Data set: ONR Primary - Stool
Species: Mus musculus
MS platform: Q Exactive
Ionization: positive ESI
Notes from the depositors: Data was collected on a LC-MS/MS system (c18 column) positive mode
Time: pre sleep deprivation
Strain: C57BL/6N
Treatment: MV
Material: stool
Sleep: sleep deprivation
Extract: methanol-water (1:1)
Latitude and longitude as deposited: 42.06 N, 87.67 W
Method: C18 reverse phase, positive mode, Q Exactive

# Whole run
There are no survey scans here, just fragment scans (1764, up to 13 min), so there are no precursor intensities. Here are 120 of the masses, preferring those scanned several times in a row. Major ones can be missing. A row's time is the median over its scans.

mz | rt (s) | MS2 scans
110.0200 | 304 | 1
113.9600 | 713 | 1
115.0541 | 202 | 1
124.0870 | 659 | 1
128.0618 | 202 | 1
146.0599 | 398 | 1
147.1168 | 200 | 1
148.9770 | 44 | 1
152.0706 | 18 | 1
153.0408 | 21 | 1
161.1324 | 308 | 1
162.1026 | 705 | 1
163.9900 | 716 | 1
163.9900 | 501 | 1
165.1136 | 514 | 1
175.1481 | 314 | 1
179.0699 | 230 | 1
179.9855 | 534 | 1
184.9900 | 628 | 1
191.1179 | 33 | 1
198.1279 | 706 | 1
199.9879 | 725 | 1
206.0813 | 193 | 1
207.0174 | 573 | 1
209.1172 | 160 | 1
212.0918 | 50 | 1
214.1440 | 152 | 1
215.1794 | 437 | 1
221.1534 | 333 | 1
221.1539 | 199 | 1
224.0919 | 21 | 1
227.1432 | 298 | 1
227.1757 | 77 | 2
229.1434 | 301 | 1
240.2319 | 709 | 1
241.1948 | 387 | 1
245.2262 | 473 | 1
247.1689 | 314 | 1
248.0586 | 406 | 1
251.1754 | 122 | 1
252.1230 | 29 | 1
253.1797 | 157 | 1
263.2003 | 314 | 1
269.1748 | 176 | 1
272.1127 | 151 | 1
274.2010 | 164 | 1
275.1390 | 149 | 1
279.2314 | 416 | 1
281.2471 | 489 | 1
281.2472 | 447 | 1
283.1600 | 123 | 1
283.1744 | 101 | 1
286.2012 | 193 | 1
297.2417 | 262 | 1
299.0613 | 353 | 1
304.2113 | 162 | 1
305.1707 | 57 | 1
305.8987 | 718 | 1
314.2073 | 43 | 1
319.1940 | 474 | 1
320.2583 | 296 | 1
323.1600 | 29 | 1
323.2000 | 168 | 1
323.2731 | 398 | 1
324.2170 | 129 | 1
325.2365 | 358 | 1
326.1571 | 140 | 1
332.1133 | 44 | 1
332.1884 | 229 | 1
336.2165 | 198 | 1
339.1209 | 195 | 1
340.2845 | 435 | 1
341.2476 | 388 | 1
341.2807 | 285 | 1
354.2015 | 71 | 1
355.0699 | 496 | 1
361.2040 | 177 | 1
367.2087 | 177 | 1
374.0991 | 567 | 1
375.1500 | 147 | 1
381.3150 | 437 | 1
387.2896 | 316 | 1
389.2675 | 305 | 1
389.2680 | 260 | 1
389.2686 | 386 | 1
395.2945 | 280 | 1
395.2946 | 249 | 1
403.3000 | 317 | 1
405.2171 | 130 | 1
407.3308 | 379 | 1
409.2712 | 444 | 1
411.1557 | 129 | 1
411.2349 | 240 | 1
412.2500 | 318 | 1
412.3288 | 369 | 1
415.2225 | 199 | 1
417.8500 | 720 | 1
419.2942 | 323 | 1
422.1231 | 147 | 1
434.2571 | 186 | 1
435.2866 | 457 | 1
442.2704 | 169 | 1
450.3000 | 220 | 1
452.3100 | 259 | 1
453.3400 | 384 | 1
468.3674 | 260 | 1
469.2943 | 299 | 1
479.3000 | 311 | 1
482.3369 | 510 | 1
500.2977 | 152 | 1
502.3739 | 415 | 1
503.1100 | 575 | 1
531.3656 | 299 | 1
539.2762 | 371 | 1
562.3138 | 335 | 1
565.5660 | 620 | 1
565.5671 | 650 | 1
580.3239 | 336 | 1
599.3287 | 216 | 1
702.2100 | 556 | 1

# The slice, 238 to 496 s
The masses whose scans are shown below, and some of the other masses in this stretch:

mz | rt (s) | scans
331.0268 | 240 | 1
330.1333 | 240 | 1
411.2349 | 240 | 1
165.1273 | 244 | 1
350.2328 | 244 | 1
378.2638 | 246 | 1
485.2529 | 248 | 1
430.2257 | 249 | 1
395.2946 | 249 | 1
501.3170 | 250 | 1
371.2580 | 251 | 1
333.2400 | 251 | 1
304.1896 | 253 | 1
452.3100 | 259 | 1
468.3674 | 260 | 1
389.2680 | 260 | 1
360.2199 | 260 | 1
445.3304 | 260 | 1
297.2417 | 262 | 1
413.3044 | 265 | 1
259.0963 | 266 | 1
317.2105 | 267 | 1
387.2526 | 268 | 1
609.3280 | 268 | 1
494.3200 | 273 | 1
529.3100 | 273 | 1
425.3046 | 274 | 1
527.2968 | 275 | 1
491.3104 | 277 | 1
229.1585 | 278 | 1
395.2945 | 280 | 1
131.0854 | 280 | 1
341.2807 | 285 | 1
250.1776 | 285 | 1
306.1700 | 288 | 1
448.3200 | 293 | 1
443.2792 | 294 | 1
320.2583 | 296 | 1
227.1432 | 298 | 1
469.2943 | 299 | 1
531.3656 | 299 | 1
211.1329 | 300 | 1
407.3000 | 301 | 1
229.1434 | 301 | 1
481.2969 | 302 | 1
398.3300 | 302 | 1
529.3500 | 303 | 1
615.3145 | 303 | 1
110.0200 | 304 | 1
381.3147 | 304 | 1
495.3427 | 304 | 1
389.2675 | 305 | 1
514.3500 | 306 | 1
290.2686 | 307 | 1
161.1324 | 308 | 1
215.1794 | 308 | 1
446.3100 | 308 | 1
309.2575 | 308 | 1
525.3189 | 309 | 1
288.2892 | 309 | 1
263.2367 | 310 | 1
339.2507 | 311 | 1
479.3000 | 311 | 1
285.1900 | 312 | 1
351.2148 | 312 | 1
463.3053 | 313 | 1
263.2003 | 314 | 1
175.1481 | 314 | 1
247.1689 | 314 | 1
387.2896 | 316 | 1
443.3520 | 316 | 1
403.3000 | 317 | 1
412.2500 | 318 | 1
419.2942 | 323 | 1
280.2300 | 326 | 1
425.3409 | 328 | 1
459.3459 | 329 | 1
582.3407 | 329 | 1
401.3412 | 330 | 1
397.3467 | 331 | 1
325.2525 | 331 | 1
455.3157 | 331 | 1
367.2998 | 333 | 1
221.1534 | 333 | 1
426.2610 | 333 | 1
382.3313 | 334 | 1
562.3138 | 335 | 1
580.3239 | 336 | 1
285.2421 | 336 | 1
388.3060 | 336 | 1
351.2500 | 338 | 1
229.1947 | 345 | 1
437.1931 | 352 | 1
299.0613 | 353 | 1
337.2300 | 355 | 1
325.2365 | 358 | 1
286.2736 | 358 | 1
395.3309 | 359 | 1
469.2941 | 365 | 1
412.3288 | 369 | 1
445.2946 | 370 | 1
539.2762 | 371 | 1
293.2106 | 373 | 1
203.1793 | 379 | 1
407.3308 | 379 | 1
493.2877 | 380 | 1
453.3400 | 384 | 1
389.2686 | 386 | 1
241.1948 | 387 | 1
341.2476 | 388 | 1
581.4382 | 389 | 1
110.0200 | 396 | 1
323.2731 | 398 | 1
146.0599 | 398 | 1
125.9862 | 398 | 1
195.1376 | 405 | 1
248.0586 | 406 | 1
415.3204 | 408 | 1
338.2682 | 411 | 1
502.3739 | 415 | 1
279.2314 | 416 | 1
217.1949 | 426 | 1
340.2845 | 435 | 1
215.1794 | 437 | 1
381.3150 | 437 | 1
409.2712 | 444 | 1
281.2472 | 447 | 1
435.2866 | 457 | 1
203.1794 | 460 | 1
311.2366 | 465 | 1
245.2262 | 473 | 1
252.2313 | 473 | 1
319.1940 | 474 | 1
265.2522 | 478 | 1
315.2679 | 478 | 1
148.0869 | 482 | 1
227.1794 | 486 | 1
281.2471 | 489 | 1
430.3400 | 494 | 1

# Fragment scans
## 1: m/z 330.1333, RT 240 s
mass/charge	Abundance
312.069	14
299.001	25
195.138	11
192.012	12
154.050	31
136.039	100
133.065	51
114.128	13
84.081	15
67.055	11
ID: Likely formula C18H19NO5 ([M+H]+, ion C18H20NO5+). Class: Benzene and substituted derivatives.
Annotated peaks:
  67.055 = C5H7+
  84.081 = C5H10N+
  133.065 = C9H9O+
  136.039 = C7H6NO2+
  154.050 = C7H8NO3+

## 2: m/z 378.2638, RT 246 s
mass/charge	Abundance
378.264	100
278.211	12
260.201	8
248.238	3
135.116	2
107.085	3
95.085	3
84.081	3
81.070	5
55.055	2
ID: The ion is C22H36NO4+.
Annotated peaks:
  55.055 = C4H7+
  81.070 = C6H9+
  84.081 = C5H10N+
  95.085 = C7H11+
  107.085 = C8H11+
  135.116 = C10H15+
  248.238 = C17H30N+
  260.201 = C17H26NO+
  278.211 = C17H28NO2+
  378.264 = C22H36NO4+ (precursor)

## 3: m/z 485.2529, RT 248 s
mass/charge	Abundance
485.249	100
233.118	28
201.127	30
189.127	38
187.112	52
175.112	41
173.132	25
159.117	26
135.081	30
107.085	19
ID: Tentative formulas, best first: C28H37O7+, score 0.85. Under C28H37O7+: assigned product ions: 233.118 C14H17O3+, 201.127 C14H17O+, 189.127 C13H17O+, 187.112 C13H15O+, 175.112 C12H15O+, 173.132 C13H17+, 159.117 C12H15+, 135.081 C9H11O+, 107.085 C8H11+. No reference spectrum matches. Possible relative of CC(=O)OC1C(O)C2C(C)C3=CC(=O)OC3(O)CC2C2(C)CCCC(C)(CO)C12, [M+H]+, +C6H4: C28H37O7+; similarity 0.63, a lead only.

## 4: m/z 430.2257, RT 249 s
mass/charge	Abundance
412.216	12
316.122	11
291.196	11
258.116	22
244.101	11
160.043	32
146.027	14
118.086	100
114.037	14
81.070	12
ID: Ion formula probably C21H36NO6S+.
Annotated peaks:
  81.070 = C6H9+
  114.037 = C5H8NS+
  118.086 = C5H12NO2+
  146.027 = C5H8NO2S+
  160.043 = C6H10NO2S+
  244.101 = C11H18NO3S+
  258.116 = C12H20NO3S+
  291.196 = C18H27O3+
  316.122 = C14H22NO5S+
  412.216 = C21H34NO5S+ (loss of H2O)

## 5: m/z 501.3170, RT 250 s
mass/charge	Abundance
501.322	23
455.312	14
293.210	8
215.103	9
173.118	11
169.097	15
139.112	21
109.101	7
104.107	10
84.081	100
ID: Level 4: C25H44N2O8 | [M+H]+.
Annotated peaks:
  84.081 = C5H10N+
  104.107 = C5H14NO+
  109.101 = C8H13+
  139.112 = C9H15O+
  169.097 = C8H13N2O2+
  173.118 = C9H17O3+
  215.103 = C9H15N2O4+
  293.210 = C18H29O3+
  455.312 = C24H43N2O6+ (loss of CH2O2)
  501.322 = C25H45N2O8+ (precursor)

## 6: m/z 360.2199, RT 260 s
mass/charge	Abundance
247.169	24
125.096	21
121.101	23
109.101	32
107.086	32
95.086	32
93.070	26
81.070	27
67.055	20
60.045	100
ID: Ion formula probably C18H34NO4S+.
Annotated peaks:
  60.045 = C2H6NO+
  67.055 = C5H7+
  81.070 = C6H9+
  93.070 = C7H9+
  95.086 = C7H11+
  107.086 = C8H11+
  109.101 = C8H13+
  121.101 = C9H13+
  125.096 = C8H13O+
  247.169 = C16H23O2+

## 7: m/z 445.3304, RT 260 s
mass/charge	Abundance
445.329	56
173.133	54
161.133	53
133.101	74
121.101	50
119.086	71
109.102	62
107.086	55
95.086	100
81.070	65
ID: Small ions: 173.133 C13H17+, 161.133 C12H17+, 133.101 C10H13+, 121.101 C9H13+, 119.086 C9H11+, 109.102 C8H13+, 107.086 C8H11+, 95.086 C7H11+, 81.070 C6H9+. No formula scored well. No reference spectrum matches.

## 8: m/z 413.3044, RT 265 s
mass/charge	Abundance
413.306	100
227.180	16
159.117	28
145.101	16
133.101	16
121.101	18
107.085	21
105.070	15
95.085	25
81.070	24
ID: Level 4: C27H41O3+.
Annotated peaks:
  81.070 = C6H9+
  95.085 = C7H11+
  105.070 = C8H9+
  107.085 = C8H11+
  121.101 = C9H13+
  133.101 = C10H13+
  145.101 = C11H13+
  159.117 = C12H15+
  227.180 = C17H23+
  413.306 = C27H41O3+ (precursor)

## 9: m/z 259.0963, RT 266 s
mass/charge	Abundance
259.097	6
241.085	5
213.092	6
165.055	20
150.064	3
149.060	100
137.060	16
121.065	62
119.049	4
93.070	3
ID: The ion is C15H15O4+. Class: Stilbenes.
Annotated peaks:
  119.049 = C8H7O+
  121.065 = C8H9O+
  137.060 = C8H9O2+
  149.060 = C9H9O2+
  165.055 = C9H9O3+ (loss of C6H6O)
  213.092 = C14H13O2+ (loss of CH2O2)
  241.085 = C15H13O3+ (loss of H2O)
  259.097 = C15H15O4+ (precursor)

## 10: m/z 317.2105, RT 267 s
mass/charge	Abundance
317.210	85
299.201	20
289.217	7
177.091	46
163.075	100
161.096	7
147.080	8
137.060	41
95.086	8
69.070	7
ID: The ion is C20H29O3+.
Annotated peaks:
  69.070 = C5H9+
  95.086 = C7H11+
  137.060 = C8H9O2+
  147.080 = C10H11O+
  161.096 = C11H13O+
  163.075 = C10H11O2+
  177.091 = C11H13O2+
  289.217 = C19H29O2+ (loss of CO)
  299.201 = C20H27O2+ (loss of H2O)
  317.210 = C20H29O3+ (precursor)

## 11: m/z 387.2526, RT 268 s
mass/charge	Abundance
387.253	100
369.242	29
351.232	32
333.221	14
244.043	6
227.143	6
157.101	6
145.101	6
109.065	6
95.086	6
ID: The ion is C24H35O4+. Class: Steroids and steroid derivatives.
Annotated peaks:
  95.086 = C7H11+
  109.065 = C7H9O+
  145.101 = C11H13+
  157.101 = C12H13+
  227.143 = C16H19O+
  333.221 = C24H29O+ (loss of 3 H2O)
  351.232 = C24H31O2+ (loss of 2 H2O)
  369.242 = C24H33O3+ (loss of H2O)
  387.253 = C24H35O4+ (precursor)

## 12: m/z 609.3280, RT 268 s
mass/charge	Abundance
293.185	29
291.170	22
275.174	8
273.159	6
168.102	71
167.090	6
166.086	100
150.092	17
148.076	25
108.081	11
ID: The ion is C33H45N4O7+. Class: Tetrapyrroles and derivatives.
Annotated peaks:
  108.081 = C7H10N+
  148.076 = C9H10NO+
  150.092 = C9H12NO+
  166.086 = C9H12NO2+
  168.102 = C9H14NO2+
  273.159 = C16H21N2O2+
  291.170 = C16H23N2O3+
  293.185 = C16H25N2O3+

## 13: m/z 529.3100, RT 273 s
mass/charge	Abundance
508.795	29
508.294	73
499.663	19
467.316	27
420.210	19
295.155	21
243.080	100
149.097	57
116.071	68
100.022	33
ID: Small ions: 149.097 C10H13O+, 116.071 C5H10NO2+. No formula scored well. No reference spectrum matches.

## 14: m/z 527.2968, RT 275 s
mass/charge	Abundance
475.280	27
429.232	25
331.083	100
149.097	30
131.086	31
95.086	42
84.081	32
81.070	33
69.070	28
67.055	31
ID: Small ions: 131.086 C10H11+, 95.086 C7H11+, 84.081 C5H10N+, 81.070 C6H9+, 69.070 C5H9+, 67.055 C5H7+. No formula scored well. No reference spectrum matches.

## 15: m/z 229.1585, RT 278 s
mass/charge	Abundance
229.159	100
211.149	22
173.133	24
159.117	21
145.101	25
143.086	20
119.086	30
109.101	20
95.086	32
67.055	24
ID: Losses from the precursor: H2O to 211.149. Small ions: 173.133 C13H17+, 159.117 C12H15+, 145.101 C11H13+, 143.086 C11H11+, 119.086 C9H11+, 109.101 C8H13+, 95.086 C7H11+, 67.055 C5H7+. No formula scored well. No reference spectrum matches.

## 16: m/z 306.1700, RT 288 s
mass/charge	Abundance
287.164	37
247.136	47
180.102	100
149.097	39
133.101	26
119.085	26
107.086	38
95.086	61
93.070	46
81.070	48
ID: Ion formula probably C17H24NO4+.
Annotated peaks:
  81.070 = C6H9+
  93.070 = C7H9+
  95.086 = C7H11+
  107.086 = C8H11+
  119.085 = C9H11+
  133.101 = C10H13+
  149.097 = C10H13O+
  180.102 = C10H14NO2+

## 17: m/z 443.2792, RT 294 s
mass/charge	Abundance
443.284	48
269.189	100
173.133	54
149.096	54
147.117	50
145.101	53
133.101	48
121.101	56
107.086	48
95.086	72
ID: The ion is C27H39O5+.
Annotated peaks:
  95.086 = C7H11+
  107.086 = C8H11+
  121.101 = C9H13+
  133.101 = C10H13+
  145.101 = C11H13+
  147.117 = C11H15+
  149.096 = C10H13O+
  173.133 = C13H17+
  269.189 = C19H25O+
  443.284 = C27H39O5+ (precursor)

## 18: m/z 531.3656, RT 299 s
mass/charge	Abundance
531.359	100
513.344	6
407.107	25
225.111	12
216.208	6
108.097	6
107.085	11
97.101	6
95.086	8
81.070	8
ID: Small ions: 107.085 C8H11+, 97.101 C7H13+, 95.086 C7H11+, 81.070 C6H9+. No formula scored well. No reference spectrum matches.

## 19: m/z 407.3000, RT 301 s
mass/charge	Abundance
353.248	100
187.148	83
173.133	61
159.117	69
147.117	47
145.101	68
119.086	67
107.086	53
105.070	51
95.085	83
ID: Small ions: 173.133 C13H17+, 159.117 C12H15+, 147.117 C11H15+, 145.101 C11H13+, 119.086 C9H11+, 107.086 C8H11+, 105.070 C8H9+, 95.085 C7H11+. No formula scored well. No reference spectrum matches.

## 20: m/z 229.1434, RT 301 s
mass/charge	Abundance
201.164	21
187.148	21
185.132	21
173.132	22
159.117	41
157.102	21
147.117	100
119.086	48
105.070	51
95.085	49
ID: Small ions: 95.085 C7H11+. No formula scored well. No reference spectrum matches.

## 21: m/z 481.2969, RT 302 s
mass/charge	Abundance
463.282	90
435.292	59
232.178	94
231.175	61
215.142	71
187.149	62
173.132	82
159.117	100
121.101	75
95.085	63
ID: Losses from the precursor: CH2O2 to 435.292. Small ions: 173.132 C13H17+, 159.117 C12H15+, 121.101 C9H13+, 95.085 C7H11+. No formula scored well. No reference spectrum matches.

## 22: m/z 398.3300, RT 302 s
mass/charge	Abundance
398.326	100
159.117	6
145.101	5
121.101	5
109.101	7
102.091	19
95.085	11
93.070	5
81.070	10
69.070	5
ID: Small ions: 159.117 C12H15+, 145.101 C11H13+, 121.101 C9H13+, 109.101 C8H13+, 102.091 C5H12NO+, 95.085 C7H11+, 93.070 C7H9+, 81.070 C6H9+, 69.070 C5H9+. No formula scored well. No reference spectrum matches.

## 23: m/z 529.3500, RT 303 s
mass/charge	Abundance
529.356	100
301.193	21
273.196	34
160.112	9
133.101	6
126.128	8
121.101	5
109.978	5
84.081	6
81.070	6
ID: Small ions: 160.112 C11H14N+, 133.101 C10H13+, 126.128 C8H16N+, 121.101 C9H13+, 84.081 C5H10N+, 81.070 C6H9+. No formula scored well. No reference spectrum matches.

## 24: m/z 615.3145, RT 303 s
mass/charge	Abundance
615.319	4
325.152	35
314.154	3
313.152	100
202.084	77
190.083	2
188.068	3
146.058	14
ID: [M+Na]+ of C33H44N4O6, probably Urobilinogen, CCC1=C(C)C(Cc2[nH]c(Cc3[nH]c(CC4NC(=O)C(C)=C4CC)c(C)c3CCC(=O)O)c(CCC(=O)O)c2C)NC1=O. Class: Tetrapyrroles and derivatives.
Annotated peaks:
  146.058 = C7H9NNaO+
  202.084 = C10H13NNaO2+
  615.319 = C33H44N4NaO6+ (precursor)
Chance of each structure for C33H44N4O6 [M+Na]+:
  Urobilinogen, CCC1=C(C)C(Cc2[nH]c(Cc3[nH]c(CC4NC(=O)C(C)=C4CC)c(C)c3CCC(=O)O)c(CCC(=O)O)c2C)NC1=O: 74%
  CCC1=C(C)C(Cc2[nH]c(Cc3[nH]c(CC4NC(=O)C(CC)=C4C)c(C)c3CCC(=O)O)c(CCC(=O)O)c2C)NC1=O: 8%
  other: 18%

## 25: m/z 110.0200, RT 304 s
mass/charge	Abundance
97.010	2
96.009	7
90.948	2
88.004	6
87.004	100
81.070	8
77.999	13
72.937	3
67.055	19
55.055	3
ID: No formula scored well. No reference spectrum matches.

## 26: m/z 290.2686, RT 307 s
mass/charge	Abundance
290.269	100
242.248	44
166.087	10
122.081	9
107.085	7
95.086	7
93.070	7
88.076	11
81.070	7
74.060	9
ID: Ion formula probably C16H36NO3+.
Annotated peaks:
  74.060 = C3H8NO+
  81.070 = C6H9+
  88.076 = C4H10NO+
  93.070 = C7H9+
  95.086 = C7H11+
  107.085 = C8H11+
  122.081 = C4H12NO3+
  242.248 = C15H32NO+ (loss of CH4O2)
  290.269 = C16H36NO3+ (precursor)
Chance of each structure for C16H32O3 [M+NH4]+:
  16-hydroxypalmitic acid, O=C(O)CCCCCCCCCCCCCCCO: 22%
  hydroxyhexadecanoate, CCCCCCCCCCCCCCC(O)C(=O)O: 3%
  other: 75%

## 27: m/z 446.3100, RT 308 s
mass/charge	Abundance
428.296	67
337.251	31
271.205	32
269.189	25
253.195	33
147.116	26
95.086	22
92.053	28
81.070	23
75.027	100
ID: Ion formula probably C27H44NO2S+. A better scan would help confirm this.
Annotated peaks:
  75.027 = C3H7S+
  81.070 = C6H9+
  92.053 = C3H10NS+
  95.086 = C7H11+
  147.116 = C11H15+
  253.195 = C19H25+
  269.189 = C19H25O+
  271.205 = C19H27O+
  337.251 = C24H33O+
Chance of each structure for C27H47NO4S [M+H-2H2O]+:
  CSCCNC(=O)CCC(C)C1CCC2C3C(O)CC4CC(O)CCC4(C)C3CC(O)C12C: 41%
  other: 59%

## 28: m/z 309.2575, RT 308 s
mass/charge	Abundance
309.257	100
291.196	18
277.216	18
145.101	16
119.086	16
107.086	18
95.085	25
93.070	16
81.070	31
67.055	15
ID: Ion formula probably C23H33+. A better scan would help confirm this.
Annotated peaks:
  67.055 = C5H7+
  81.070 = C6H9+
  93.070 = C7H9+
  95.085 = C7H11+
  107.086 = C8H11+
  119.086 = C9H11+
  145.101 = C11H13+
  309.257 = C23H33+ (precursor)

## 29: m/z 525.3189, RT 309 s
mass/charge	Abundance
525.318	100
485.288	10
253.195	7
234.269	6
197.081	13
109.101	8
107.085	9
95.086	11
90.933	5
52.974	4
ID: Ion formula probably C30H46NaO6+. A better scan would help confirm this.
Annotated peaks:
  95.086 = C7H11+
  107.085 = C8H11+
  109.101 = C8H13+
  197.081 = C10H13O4+
  253.195 = C19H25+
  525.318 = C30H46NaO6+ (precursor)

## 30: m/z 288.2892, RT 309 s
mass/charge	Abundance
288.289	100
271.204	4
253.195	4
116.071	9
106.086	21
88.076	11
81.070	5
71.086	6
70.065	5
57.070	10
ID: The ion is C17H38NO2+.
Annotated peaks:
  57.070 = C4H9+
  71.086 = C5H11+
  81.070 = C6H9+
  288.289 = C17H38NO2+ (precursor)

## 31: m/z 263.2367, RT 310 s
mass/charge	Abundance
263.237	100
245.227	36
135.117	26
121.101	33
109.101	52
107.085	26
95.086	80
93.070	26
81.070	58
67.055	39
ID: The ion is C18H31O+. Class: Fatty Acyls.
Annotated peaks:
  67.055 = C5H7+
  81.070 = C6H9+
  93.070 = C7H9+
  95.086 = C7H11+
  107.085 = C8H11+
  109.101 = C8H13+
  121.101 = C9H13+
  135.117 = C10H15+
  245.227 = C18H29+ (loss of H2O)
  263.237 = C18H31O+ (precursor)

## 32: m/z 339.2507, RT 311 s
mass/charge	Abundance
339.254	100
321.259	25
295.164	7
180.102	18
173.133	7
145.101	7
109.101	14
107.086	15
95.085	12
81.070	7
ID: Small ions: 109.101 C8H13+, 107.086 C8H11+, 95.085 C7H11+, 81.070 C6H9+. No formula scored well. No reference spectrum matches.

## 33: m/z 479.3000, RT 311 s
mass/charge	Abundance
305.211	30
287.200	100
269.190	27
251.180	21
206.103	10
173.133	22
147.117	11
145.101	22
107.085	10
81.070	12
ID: Likely formula C27H42O7 ([M+H]+, ion C27H43O7+). Class: Steroids and steroid derivatives.
Annotated peaks:
  81.070 = C6H9+
  107.085 = C8H11+
  145.101 = C11H13+
  147.117 = C11H15+
  173.133 = C13H17+
  251.180 = C19H23+
  269.190 = C19H25O+
  287.200 = C19H27O2+
  305.211 = C19H29O3+

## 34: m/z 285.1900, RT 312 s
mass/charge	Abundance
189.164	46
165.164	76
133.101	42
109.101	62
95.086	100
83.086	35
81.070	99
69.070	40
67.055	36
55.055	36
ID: Small ions: 165.164 C12H21+, 109.101 C8H13+, 95.086 C7H11+, 83.086 C6H11+, 81.070 C6H9+, 69.070 C5H9+, 67.055 C5H7+, 55.055 C4H7+. No formula scored well. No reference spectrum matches.

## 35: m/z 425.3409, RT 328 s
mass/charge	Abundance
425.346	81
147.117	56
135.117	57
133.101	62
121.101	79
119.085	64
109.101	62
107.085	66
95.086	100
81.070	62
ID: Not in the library, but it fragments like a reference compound (CC(=CCCC(C)C1CCC2(C)C3=CCC4C(C)(C)C(=O)CCC4(C)C3CCC12C)C(=O)O) offset by -30.0106 = -CH2O. That gives C29H44O2 ([M+H]+). The link is tentative.
Annotated peaks:
  81.070 = C6H9+
  95.086 = C7H11+
  107.085 = C8H11+
  109.101 = C8H13+
  119.085 = C9H11+
  121.101 = C9H13+
  133.101 = C10H13+
  135.117 = C10H15+
  147.117 = C11H15+
  425.346 = C29H45O2+ (precursor)

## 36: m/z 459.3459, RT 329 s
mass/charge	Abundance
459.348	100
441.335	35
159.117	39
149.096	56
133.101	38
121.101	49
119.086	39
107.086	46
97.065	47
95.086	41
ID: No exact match. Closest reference: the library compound, CC(C(O)C=CC(C)(C)O)C1CCC2(C)C3C(=O)C=C4C(CCC(O)C4(C)C)C3(C)CCC12C ([M+H]+ 473.3625), shifted by -14.0157 (-CH2). That gives C29H46O4 ([M+H]+). Reads as one CH2 fewer (demethylated form or lower homolog). The link is tentative.
Annotated peaks:
  95.086 = C7H11+
  97.065 = C6H9O+
  107.086 = C8H11+
  119.086 = C9H11+
  121.101 = C9H13+
  133.101 = C10H13+
  149.096 = C10H13O+
  159.117 = C12H15+
  459.348 = C29H47O4+ (precursor)

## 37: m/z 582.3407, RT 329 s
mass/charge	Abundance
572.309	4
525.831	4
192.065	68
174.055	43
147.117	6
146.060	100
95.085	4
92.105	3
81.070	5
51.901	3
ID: Likely formula C34H47NO7 ([M+H]+, ion C34H48NO7+). Class: Steroids and steroid derivatives.
Annotated peaks:
  81.070 = C6H9+
  95.085 = C7H11+
  146.060 = C9H8NO+
  147.117 = C11H15+
  174.055 = C10H8NO2+
  192.065 = C10H10NO3+
Chance of each structure for C34H47NO7 [M+H]+:
  CC(CCC(=O)O)C1CCC2C3C(O)CC4CC(OC(=O)CC5C(=O)Nc6ccccc65)CCC4(C)C3CC(O)C12C (in silico): 17%
  other: 83%

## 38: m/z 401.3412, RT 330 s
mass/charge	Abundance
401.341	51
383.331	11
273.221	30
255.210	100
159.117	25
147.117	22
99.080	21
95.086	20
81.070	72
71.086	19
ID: The ion is C27H45O2+. Class: Steroids and steroid derivatives.
Annotated peaks:
  71.086 = C5H11+
  81.070 = C6H9+
  95.086 = C7H11+
  99.080 = C6H11O+
  147.117 = C11H15+
  159.117 = C12H15+
  255.210 = C19H27+
  273.221 = C19H29O+
  383.331 = C27H43O+ (loss of H2O)
  401.341 = C27H45O2+ (precursor)

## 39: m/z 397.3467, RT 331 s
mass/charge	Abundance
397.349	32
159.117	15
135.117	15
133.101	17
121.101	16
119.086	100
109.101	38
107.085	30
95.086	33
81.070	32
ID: The ion is C28H45O+. Class: Steroids and steroid derivatives.
Annotated peaks:
  81.070 = C6H9+
  95.086 = C7H11+
  107.085 = C8H11+
  109.101 = C8H13+
  119.086 = C9H11+
  121.101 = C9H13+
  133.101 = C10H13+
  135.117 = C10H15+
  159.117 = C12H15+
  397.349 = C28H45O+ (precursor)

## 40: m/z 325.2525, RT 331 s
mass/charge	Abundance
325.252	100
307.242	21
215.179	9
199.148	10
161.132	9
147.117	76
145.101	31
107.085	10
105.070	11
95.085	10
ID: The ion is C23H33O+.
Annotated peaks:
  95.085 = C7H11+
  105.070 = C8H9+
  107.085 = C8H11+
  145.101 = C11H13+
  147.117 = C11H15+
  161.132 = C12H17+
  199.148 = C15H19+
  215.179 = C16H23+
  307.242 = C23H31+ (loss of H2O)
  325.252 = C23H33O+ (precursor)

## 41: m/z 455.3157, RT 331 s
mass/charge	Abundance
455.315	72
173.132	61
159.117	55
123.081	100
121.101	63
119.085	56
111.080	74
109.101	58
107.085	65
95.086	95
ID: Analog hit: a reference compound | COC(=O)C1(C)CCC2(C)CCC3(C)C(=C2C1)CC(=O)C1C2(C)CCC(=O)C(C)(C)C2CCC13C | [M+H]+ | delta -28.0313 | -C2H4. Ion C29H43O4+, neutral C29H42O4. The link is tentative.
Annotated peaks:
  95.086 = C7H11+
  107.085 = C8H11+
  109.101 = C8H13+
  119.085 = C9H11+
  121.101 = C9H13+
  123.081 = C8H11O+
  159.117 = C12H15+
  173.132 = C13H17+
  455.315 = C29H43O4+ (precursor)

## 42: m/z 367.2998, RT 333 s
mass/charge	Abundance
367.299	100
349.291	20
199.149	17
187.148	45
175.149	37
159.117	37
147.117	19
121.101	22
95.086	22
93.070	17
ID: Ion formula probably C26H39O+.
Annotated peaks:
  93.070 = C7H9+
  95.086 = C7H11+
  121.101 = C9H13+
  147.117 = C11H15+
  159.117 = C12H15+
  175.149 = C13H19+
  187.148 = C14H19+
  199.149 = C15H19+
  367.299 = C26H39O+ (precursor)
Chance of each structure for C26H38O [M+H]+:
  CC(=O)C12CC=CCC1CC1C3CC=C4CC(C)CCC4(C)C3CCC12C: 10%
  CC1=C(C=CC2=CC(=O)CC(C3=C(C)CCCC3(C)C)C2)C(C)(C)CCC1: 5%
  other: 85%

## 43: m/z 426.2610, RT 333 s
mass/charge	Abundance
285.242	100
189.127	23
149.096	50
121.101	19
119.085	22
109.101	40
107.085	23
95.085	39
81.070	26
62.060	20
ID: Level 3: LPE 14:0 | C19H40NO7P | [M+H]+. The spectrum gives chain length, not branching or attachment site.
Annotated peaks:
  62.060 = C2H8NO+
  81.070 = C6H9+
  95.085 = C7H11+
  107.085 = C8H11+
  109.101 = C8H13+
  119.085 = C9H11+
  121.101 = C9H13+
  149.096 = C10H13O+
  189.127 = C13H17O+
  285.242 = C17H33O3+

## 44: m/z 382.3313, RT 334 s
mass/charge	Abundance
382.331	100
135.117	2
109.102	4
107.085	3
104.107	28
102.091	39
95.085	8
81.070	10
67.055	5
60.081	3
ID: The ion is C23H44NO3+. Class: Fatty Acyls.
Annotated peaks:
  60.081 = C3H10N+
  67.055 = C5H7+
  81.070 = C6H9+
  95.085 = C7H11+
  102.091 = C5H12NO+
  104.107 = C5H14NO+
  107.085 = C8H11+
  109.102 = C8H13+
  135.117 = C10H15+
  382.331 = C23H44NO3+ (precursor)

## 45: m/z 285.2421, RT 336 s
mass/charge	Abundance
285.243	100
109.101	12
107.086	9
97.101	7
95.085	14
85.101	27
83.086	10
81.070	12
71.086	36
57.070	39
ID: The ion is C17H33O3+. Class: Glycerolipids.
Annotated peaks:
  57.070 = C4H9+
  71.086 = C5H11+
  81.070 = C6H9+
  83.086 = C6H11+
  85.101 = C6H13+
  95.085 = C7H11+
  97.101 = C7H13+
  107.086 = C8H11+
  109.101 = C8H13+
  285.243 = C17H33O3+ (precursor)

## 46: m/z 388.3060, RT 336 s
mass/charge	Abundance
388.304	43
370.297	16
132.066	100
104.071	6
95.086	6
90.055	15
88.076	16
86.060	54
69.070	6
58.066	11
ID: Likely formula C21H41NO5 ([M+H]+, ion C21H42NO5+).
Annotated peaks:
  58.066 = C3H8N+
  69.070 = C5H9+
  86.060 = C4H8NO+
  88.076 = C4H10NO+
  90.055 = C3H8NO2+
  95.086 = C7H11+
  104.071 = C4H10NO2+
  132.066 = C5H10NO3+
  370.297 = C21H40NO4+ (loss of H2O)
  388.304 = C21H42NO5+ (precursor)

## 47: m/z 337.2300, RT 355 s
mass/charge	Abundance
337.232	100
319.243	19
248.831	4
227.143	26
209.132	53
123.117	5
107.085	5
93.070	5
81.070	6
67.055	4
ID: Small ions: 123.117 C9H15+, 107.085 C8H11+, 93.070 C7H9+, 81.070 C6H9+, 67.055 C5H7+. No formula scored well. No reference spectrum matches.

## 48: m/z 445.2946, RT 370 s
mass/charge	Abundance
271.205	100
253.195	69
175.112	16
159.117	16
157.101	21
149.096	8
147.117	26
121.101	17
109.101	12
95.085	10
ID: Likely formula C27H40O5 ([M+H]+, ion C27H41O5+). Class: Steroids and steroid derivatives.
Annotated peaks:
  95.085 = C7H11+
  109.101 = C8H13+
  121.101 = C9H13+
  147.117 = C11H15+
  149.096 = C10H13O+
  157.101 = C12H13+
  159.117 = C12H15+
  175.112 = C12H15O+
  253.195 = C19H25+
  271.205 = C19H27O+

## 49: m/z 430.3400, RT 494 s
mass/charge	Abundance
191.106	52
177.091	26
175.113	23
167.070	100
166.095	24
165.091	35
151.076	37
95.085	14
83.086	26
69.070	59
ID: Small ions: 165.091 C10H13O2+, 95.085 C7H11+, 83.086 C6H11+, 69.070 C5H9+. No formula scored well. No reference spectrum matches.

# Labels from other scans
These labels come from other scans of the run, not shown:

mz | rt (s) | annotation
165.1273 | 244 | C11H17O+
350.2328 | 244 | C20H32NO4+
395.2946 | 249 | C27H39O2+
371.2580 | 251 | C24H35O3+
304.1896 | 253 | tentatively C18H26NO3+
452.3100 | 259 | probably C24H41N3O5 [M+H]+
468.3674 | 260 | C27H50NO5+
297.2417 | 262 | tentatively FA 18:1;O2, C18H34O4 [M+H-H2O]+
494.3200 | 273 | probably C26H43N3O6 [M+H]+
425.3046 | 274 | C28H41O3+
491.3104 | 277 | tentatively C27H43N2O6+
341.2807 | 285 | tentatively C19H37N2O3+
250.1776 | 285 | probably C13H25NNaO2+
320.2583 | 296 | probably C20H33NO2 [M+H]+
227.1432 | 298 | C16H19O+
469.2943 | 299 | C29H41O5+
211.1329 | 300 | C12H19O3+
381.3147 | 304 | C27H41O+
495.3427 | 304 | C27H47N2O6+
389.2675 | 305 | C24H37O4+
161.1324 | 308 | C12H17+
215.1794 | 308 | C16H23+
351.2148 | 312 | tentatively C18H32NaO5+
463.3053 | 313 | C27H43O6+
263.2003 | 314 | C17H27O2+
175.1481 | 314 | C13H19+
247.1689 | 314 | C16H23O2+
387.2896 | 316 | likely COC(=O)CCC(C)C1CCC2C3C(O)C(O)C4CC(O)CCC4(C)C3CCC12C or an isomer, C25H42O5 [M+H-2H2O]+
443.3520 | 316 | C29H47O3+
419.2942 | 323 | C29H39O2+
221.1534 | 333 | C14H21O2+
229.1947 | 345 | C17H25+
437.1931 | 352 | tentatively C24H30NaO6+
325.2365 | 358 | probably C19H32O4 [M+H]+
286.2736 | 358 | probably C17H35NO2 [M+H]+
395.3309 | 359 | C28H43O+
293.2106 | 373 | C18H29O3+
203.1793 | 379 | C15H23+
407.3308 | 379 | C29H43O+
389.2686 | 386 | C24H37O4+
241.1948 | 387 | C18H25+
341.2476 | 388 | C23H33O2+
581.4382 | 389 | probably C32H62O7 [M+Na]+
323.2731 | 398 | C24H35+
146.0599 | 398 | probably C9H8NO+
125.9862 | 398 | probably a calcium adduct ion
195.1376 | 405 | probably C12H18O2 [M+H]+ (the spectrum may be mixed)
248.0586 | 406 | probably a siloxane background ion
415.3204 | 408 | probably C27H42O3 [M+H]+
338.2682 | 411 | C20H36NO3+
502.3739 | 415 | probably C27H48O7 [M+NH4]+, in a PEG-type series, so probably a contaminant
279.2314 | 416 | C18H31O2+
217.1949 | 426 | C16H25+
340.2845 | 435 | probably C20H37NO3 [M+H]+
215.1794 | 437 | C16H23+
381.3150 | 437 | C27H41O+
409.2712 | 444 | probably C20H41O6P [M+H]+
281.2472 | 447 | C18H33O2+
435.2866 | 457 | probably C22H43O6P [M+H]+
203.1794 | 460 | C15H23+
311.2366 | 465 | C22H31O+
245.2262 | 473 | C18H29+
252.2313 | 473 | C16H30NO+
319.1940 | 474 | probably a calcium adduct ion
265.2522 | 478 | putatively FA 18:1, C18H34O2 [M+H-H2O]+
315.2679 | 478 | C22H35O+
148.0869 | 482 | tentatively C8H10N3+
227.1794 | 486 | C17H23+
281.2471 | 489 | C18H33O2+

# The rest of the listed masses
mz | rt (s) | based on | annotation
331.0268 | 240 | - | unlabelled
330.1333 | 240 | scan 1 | probably C18H19NO5 [M+H]+
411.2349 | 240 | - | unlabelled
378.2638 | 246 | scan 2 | C22H36NO4+
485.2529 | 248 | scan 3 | unlabelled
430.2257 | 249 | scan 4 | tentatively C21H36NO6S+
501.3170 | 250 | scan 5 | probably C25H44N2O8 [M+H]+
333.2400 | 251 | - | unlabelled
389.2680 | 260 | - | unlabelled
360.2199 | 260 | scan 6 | tentatively C18H34NO4S+
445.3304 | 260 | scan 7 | unlabelled
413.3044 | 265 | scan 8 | C27H41O3+
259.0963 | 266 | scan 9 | C15H15O4+
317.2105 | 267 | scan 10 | C20H29O3+
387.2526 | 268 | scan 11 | C24H35O4+
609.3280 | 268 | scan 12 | C33H45N4O7+
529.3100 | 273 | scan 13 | unlabelled
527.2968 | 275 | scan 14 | unlabelled
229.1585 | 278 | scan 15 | unlabelled
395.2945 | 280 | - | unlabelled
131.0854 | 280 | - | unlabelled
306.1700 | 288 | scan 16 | tentatively C17H24NO4+
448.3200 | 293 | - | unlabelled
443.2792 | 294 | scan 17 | C27H39O5+
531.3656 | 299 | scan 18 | unlabelled
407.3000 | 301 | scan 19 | unlabelled
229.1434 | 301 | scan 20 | unlabelled
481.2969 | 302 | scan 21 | unlabelled
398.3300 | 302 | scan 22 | unlabelled
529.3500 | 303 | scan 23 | unlabelled
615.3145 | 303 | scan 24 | likely Urobilinogen, C33H44N4O6 [M+Na]+
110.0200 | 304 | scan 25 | unlabelled
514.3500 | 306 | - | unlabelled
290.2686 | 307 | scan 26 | tentatively C16H36NO3+
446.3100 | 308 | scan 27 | tentatively C27H44NO2S+
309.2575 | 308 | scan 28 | tentatively C23H33+
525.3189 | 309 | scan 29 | tentatively C30H46NaO6+
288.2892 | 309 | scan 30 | C17H38NO2+
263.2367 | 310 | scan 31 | C18H31O+
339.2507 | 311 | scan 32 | unlabelled
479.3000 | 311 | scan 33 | probably C27H42O7 [M+H]+
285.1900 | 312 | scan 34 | unlabelled
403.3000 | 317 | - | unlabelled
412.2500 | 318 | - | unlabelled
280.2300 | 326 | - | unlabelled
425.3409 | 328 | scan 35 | probably C29H44O2 [M+H]+
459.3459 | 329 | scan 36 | probably C29H46O4 [M+H]+
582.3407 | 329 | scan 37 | probably C34H47NO7 [M+H]+
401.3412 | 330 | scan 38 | C27H45O2+
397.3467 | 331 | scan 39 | C28H45O+
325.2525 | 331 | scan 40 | C23H33O+
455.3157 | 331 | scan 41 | probably C29H42O4 [M+H]+
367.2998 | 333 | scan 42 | tentatively C26H39O+
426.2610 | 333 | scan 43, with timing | LPE 14:0, C19H40NO7P [M+H]+, though it may just be [M+K]+ of the molecule that gives 388.3060 (C21H41NO5)
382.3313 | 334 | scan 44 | C23H44NO3+
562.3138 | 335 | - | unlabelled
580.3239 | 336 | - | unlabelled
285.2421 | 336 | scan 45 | C17H33O3+
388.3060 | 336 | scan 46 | probably C21H41NO5 [M+H]+
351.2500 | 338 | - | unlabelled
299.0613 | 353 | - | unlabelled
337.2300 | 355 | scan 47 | unlabelled
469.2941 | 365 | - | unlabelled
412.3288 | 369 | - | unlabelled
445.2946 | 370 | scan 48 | probably C27H40O5 [M+H]+
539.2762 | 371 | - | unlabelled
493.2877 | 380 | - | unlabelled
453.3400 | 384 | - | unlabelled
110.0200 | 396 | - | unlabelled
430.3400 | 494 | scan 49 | unlabelled